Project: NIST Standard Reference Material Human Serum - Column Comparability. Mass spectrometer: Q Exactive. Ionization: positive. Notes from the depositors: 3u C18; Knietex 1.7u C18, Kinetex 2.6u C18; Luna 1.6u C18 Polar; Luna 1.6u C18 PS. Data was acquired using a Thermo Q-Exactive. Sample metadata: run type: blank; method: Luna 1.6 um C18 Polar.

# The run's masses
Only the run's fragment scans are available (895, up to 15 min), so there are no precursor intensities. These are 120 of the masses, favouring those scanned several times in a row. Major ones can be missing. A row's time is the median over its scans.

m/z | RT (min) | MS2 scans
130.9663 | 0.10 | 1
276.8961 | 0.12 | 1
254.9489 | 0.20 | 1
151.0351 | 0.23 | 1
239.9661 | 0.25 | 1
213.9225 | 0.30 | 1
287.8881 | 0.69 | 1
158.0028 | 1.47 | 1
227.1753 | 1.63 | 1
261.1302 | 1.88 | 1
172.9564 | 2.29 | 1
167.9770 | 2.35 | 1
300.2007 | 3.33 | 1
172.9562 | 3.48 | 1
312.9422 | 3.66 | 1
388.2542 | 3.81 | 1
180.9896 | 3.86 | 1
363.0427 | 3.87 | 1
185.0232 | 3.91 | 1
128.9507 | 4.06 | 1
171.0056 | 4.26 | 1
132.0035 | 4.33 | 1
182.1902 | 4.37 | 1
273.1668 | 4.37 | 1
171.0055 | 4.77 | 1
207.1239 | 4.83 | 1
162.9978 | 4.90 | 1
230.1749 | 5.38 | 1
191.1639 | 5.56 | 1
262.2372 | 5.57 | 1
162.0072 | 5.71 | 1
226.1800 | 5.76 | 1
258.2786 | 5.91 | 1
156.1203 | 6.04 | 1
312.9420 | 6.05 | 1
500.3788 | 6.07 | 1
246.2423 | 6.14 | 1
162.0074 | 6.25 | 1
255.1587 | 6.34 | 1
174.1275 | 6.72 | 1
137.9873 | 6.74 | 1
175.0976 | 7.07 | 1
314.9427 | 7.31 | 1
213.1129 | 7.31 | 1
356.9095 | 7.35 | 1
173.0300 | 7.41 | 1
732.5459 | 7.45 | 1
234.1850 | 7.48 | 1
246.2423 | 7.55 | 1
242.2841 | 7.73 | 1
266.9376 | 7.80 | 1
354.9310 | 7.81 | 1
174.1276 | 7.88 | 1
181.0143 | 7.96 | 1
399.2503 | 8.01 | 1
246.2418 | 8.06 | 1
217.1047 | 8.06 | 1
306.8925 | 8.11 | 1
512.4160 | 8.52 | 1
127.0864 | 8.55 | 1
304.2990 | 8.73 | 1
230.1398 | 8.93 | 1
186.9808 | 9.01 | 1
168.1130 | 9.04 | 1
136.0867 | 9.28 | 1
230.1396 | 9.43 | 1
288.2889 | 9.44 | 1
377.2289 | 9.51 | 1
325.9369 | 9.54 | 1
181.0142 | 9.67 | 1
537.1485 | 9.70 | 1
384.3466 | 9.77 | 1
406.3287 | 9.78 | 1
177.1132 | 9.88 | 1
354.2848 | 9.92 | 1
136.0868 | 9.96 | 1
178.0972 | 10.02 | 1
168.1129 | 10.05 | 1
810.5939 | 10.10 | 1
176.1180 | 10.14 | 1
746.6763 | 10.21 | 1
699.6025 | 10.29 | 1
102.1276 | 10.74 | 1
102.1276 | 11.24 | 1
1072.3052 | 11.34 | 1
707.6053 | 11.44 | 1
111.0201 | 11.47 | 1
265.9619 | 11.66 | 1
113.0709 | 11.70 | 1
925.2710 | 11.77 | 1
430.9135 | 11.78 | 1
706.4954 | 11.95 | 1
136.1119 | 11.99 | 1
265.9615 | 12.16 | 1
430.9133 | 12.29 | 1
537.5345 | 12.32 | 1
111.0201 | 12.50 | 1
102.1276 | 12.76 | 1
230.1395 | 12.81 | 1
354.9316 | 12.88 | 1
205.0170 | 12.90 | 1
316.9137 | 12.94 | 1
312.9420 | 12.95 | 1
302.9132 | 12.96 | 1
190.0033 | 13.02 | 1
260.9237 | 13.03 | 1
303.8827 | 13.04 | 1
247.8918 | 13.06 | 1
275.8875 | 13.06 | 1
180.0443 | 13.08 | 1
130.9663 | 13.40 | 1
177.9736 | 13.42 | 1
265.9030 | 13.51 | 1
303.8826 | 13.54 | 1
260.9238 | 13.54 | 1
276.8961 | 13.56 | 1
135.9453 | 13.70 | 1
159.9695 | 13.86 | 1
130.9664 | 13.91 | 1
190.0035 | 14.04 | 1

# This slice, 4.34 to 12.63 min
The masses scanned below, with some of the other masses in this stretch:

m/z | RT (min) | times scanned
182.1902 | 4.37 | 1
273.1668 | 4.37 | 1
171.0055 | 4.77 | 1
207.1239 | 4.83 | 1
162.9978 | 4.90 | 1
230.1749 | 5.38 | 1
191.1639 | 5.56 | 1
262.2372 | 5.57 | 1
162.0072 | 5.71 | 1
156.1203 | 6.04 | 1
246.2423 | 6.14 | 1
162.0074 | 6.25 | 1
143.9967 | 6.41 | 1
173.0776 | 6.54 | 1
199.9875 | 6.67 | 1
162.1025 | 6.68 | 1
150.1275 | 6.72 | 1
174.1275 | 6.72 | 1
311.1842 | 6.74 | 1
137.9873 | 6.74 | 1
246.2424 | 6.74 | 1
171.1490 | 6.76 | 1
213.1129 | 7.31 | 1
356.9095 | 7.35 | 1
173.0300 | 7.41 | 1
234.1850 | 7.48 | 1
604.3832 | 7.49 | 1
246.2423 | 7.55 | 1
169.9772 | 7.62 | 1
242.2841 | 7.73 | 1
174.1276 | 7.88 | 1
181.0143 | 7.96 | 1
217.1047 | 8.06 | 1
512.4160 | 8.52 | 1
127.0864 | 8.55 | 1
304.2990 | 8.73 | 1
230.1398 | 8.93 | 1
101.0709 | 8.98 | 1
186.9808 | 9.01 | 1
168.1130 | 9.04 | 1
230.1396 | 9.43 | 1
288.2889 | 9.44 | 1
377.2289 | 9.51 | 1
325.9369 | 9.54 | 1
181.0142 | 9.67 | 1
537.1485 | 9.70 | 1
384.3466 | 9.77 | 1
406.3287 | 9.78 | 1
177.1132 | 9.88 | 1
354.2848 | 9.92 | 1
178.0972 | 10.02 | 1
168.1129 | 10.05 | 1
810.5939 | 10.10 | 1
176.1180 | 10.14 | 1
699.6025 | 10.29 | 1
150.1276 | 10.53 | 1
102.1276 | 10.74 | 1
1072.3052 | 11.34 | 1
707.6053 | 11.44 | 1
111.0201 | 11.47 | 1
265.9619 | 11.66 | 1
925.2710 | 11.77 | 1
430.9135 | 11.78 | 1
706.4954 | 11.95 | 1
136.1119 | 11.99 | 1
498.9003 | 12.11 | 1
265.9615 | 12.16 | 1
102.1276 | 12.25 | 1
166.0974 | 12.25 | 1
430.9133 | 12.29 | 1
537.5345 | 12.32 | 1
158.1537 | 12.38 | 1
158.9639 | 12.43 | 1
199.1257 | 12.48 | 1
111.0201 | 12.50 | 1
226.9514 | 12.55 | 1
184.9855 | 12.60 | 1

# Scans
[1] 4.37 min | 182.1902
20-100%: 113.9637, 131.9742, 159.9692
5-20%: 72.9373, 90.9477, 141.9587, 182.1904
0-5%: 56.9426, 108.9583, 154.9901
The ion is C12H24N+. Some main peaks are unassigned, so the spectrum may be mixed.

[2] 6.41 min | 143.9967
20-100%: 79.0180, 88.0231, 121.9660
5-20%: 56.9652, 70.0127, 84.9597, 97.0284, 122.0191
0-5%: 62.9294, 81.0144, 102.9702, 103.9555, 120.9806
No annotation.

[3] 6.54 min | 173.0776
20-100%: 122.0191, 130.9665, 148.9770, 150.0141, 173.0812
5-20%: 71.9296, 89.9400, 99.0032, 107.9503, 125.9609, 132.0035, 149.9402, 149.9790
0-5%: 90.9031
Best ion formula, uncertain: C6H14NaO4+. The call may need more than this one scan. Some main peaks are unassigned, so the spectrum may be mixed.

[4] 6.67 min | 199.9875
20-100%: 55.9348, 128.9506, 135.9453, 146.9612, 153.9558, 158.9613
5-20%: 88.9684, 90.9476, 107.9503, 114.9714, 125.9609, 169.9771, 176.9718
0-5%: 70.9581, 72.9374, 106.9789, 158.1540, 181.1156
Reads as inorganic or metal-containing ion.

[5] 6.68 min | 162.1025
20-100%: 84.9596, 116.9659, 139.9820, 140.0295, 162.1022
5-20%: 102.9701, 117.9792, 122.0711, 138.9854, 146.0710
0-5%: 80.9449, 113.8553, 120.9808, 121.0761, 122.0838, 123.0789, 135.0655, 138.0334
Reads as inorganic or metal-containing ion.

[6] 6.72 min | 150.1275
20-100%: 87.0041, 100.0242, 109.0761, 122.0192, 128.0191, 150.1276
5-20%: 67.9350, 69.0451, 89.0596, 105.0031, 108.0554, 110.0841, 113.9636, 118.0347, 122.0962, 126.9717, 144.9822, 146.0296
Best ion formula, uncertain: C10H16N+. The call may need more than this one scan.

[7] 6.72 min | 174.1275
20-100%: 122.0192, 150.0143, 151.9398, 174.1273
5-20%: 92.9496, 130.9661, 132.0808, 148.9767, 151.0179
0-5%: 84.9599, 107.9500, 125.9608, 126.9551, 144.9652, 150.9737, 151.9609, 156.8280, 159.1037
Best ion formula, uncertain: C12H16N+. The call may need more than this one scan.

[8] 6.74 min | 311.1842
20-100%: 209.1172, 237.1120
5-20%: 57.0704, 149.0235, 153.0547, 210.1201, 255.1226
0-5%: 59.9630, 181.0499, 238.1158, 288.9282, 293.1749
Likely formula C17H26O5 ([M+H]+, ion C17H27O5+).
Peak formulas, by exact mass:
57.0704 C4H9+
149.0235 C8H5O3+
153.0547 C8H9O3+
209.1172 C12H17O3+
237.1120 C13H17O4+
255.1226 C13H19O5+

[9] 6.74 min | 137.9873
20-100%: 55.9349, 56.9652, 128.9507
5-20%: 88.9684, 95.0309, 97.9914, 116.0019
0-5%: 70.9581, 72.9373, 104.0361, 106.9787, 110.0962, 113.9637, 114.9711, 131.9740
Reads as inorganic or metal-containing ion.

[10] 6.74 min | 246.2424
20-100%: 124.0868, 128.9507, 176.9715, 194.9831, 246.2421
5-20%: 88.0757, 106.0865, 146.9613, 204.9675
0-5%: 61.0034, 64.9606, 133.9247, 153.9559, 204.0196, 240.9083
Not annotated.

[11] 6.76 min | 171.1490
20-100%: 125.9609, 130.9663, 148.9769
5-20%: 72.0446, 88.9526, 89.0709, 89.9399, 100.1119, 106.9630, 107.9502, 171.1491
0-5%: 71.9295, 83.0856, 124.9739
Best ion formula, uncertain: C9H19N2O+. Some main peaks are unassigned, so the spectrum may be mixed.

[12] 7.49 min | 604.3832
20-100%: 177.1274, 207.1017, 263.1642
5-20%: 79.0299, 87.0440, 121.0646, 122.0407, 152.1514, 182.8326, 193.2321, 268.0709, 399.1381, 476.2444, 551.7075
Likely Cc1cc(CCC(=O)OCCOCCOCCOC(=O)CCc2cc(C)c(O)c(C(C)(C)C)c2)cc(C(C)(C)C)c1O (C34H50O8, [M+NH4]+). Class: Benzene and substituted derivatives.
Structure candidates for C34H50O8 [M+NH4]+, most likely first:
Cc1cc(CCC(=O)OCCOCCOCCOC(=O)CCc2cc(C)c(O)c(C(C)(C)C)c2)cc(C(C)(C)C)c1O 0.81
none of these 0.19
Peak formulas, by exact mass:
87.0440 C4H7O2+
121.0646 C8H9O+
177.1274 C12H17O+ (*Cc1cc(C)c(O)c(C(C)(C)C)c1)
207.1017 C12H15O3+
263.1642 C16H23O3+ (*CCOC(=O)CCc1cc(C)c(O)c(C(C)(C)C)c1)

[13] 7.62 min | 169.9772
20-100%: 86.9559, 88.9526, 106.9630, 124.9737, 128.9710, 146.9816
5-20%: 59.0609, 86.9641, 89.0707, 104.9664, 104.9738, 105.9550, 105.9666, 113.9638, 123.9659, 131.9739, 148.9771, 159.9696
Reads as inorganic or metal-containing ion.

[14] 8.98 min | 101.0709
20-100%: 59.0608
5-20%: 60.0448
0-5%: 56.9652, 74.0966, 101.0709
Likely formula C4H8N2O ([M+H]+, ion C4H9N2O+). Class: Carboxylic acids and derivatives.
Structure candidates for C4H8N2O [M+H]+, most likely first:
N-(1-aminoethylidene)acetamide, CC(=O)N=C(C)N 0.17
N-(methyliminomethyl)acetamide, CN=CNC(C)=O 0.05
none of these 0.78
Peak formulas, by exact mass:
59.0608 C2H7N2+
60.0448 C2H6NO+
101.0709 C4H9N2O+ precursor

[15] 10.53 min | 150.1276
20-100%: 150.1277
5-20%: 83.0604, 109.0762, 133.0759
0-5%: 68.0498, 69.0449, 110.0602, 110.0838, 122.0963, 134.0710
The ion is C10H16N+.

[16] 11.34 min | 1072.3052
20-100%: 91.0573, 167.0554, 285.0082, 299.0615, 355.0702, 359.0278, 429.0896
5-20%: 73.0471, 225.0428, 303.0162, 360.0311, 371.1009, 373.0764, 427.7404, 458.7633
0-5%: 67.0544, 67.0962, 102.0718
Reads as siloxane background ion.

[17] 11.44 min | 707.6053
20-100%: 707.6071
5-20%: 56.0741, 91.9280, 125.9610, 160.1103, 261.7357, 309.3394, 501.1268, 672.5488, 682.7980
Best ion formula, uncertain: C44H80N2NaO3+. This ion alone may not settle the call.

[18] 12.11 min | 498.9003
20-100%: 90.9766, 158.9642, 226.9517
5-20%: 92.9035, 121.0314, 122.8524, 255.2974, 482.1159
Reads as salt cluster ion.

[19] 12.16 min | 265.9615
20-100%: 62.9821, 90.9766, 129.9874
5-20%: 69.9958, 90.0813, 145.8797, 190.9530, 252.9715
Reads as inorganic or metal-containing ion.

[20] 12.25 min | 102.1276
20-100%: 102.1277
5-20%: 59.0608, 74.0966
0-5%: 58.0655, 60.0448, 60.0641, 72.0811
The ion is C6H16N+. Class: Organonitrogen compounds.
Peak formulas, by exact mass:
58.0655 C3H8N+
72.0811 C4H10N+
74.0966 C4H12N+
102.1277 C6H16N+ precursor

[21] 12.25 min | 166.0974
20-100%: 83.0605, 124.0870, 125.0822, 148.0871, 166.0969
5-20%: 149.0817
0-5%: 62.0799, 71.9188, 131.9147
Likely formula C8H11N3O ([M+H]+, ion C8H12N3O+).
Structure candidates for C8H11N3O [M+H]+, most likely first:
N-(2,5-dimethylpyrimidin-4-yl)acetamide, CC(=O)Nc1nc(C)ncc1C (in silico) 0.09
CC(=O)Nc1cnc(C)nc1C (in silico) 0.04
CC(=O)Nc1nc(C)cnc1C (in silico) 0.04
none of these 0.83
Peak formulas, by exact mass:
83.0605 C4H7N2+
124.0870 C6H10N3+
148.0871 C8H10N3+
166.0969 C8H12N3O+ precursor

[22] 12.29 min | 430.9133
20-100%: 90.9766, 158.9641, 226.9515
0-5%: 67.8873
Reads as salt cluster ion.

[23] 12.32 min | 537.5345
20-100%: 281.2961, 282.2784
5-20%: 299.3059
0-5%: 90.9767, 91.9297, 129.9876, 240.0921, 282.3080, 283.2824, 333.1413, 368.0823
Tentatively N-[2-(hexadecanoylamino)ethyl]hexadecanamide, CCCCCCCCCCCCCCCC(=O)NCCNC(=O)CCCCCCCCCCCCCCC or a related isomer (C34H68N2O2, [M+H]+). Class: Fatty Acyls.
Peak formulas, by exact mass:
281.2961 C18H37N2+
282.2784 C18H36NO+
299.3059 C18H39N2O+

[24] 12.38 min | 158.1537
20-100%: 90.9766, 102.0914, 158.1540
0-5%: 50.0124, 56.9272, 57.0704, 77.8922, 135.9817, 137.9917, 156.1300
Likely formula C9H19NO ([M+H]+, ion C9H20NO+).

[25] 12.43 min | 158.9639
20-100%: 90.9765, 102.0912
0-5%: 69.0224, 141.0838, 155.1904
Reads as salt cluster ion. A better scan would help confirm this.

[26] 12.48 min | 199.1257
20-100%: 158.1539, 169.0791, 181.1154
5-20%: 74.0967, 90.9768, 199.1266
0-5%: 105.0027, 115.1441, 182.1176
Losses from the precursor: H2O to 181.1154.

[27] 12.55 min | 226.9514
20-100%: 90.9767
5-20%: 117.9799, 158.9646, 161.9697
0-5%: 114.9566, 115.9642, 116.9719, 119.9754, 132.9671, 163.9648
Reads as salt cluster ion.

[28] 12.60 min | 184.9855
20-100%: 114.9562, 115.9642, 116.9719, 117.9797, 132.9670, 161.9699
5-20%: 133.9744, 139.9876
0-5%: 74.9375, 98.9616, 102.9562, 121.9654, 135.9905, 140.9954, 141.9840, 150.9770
Reads as inorganic or metal-containing ion.

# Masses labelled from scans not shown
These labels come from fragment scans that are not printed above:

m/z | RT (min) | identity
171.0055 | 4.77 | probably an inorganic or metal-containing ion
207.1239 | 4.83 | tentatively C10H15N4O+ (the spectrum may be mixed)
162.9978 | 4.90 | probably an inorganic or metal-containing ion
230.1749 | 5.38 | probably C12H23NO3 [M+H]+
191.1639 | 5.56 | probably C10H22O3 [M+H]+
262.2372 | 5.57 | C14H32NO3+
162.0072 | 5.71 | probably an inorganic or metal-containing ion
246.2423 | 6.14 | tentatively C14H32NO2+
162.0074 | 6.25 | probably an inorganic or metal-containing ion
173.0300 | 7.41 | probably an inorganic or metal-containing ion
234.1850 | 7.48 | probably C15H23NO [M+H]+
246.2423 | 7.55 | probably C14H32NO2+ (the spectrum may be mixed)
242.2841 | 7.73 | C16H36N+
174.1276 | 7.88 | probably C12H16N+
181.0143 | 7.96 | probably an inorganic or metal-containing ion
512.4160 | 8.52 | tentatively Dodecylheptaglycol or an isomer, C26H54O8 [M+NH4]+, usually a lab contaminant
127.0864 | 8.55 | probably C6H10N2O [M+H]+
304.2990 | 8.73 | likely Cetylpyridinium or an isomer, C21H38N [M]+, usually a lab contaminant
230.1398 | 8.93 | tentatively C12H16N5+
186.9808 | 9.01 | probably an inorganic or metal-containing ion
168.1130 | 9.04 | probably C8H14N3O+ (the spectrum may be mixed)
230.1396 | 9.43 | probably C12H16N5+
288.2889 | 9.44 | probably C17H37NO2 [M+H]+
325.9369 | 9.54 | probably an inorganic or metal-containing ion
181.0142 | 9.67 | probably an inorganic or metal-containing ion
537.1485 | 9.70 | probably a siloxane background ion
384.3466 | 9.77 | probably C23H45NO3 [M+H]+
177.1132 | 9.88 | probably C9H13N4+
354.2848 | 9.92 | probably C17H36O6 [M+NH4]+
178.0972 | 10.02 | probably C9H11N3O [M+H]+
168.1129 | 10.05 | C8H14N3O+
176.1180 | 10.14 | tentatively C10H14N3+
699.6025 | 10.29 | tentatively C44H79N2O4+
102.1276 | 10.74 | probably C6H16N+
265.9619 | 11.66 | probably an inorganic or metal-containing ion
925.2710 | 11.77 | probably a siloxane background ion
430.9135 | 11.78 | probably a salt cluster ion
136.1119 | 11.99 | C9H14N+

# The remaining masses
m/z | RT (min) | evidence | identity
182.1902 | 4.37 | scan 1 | probably C12H24N+ (the spectrum may be mixed)
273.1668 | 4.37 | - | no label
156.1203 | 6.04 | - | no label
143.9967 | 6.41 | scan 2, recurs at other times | no label (perhaps background, or a peak's tail)
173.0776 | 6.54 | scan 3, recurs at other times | tentatively C6H14NaO4+ (the spectrum may be mixed) (perhaps background, or a peak's tail)
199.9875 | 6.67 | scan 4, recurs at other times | probably an inorganic or metal-containing ion (perhaps background, or a peak's tail)
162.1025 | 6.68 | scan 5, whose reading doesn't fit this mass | no label
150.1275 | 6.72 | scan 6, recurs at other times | tentatively C10H16N+ (perhaps background, or a peak's tail)
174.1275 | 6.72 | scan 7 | tentatively C12H16N+
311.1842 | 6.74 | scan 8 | probably C17H26O5 [M+H]+
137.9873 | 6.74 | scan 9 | probably an inorganic or metal-containing ion
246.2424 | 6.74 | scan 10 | no label
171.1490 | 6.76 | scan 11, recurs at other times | tentatively C9H19N2O+ (the spectrum may be mixed) (perhaps background, or a peak's tail)
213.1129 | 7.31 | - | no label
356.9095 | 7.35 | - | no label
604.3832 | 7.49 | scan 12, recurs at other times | likely Cc1cc(CCC(=O)OCCOCCOCCOC(=O)CCc2cc(C)c(O)c(C(C)(C)C)c2)cc(C(C)(C)C)c1O, C34H50O8 [M+NH4]+, usually a lab contaminant (perhaps background, or a peak's tail)
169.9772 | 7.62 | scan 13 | probably an inorganic or metal-containing ion
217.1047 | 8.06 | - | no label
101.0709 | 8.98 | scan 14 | probably C4H8N2O [M+H]+
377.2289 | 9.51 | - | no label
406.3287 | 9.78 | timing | probably [M+Na]+ of the molecule that gives 384.3466 (C23H45NO3)
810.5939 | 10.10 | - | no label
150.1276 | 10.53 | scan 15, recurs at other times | probably C10H16N+ (perhaps background, or a peak's tail)
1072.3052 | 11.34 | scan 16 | probably a siloxane background ion
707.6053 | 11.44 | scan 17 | tentatively C44H80N2NaO3+
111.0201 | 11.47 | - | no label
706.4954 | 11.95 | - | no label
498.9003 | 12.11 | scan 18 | probably a salt cluster ion
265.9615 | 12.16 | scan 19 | probably an inorganic or metal-containing ion
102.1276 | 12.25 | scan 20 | C6H16N+
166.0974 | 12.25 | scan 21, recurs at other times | probably C8H11N3O [M+H]+ (perhaps background, or a peak's tail)
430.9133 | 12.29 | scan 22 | probably a salt cluster ion
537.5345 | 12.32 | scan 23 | tentatively N-[2-(hexadecanoylamino)ethyl]hexadecanamide or an isomer, C34H68N2O2 [M+H]+, usually a lab contaminant
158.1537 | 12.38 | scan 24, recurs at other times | probably C9H19NO [M+H]+ (perhaps background, or a peak's tail)
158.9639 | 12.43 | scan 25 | probably a salt cluster ion
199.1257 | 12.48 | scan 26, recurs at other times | no label (perhaps background, or a peak's tail)
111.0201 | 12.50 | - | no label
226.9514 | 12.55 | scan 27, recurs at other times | probably a salt cluster ion (perhaps background, or a peak's tail)
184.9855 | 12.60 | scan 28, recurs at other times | probably an inorganic or metal-containing ion (perhaps background, or a peak's tail)

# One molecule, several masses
- At 9.77 min, 2 masses probably come from one molecule, C23H45NO3: 384.3466 [M+H]+ and 406.3287 [M+Na]+.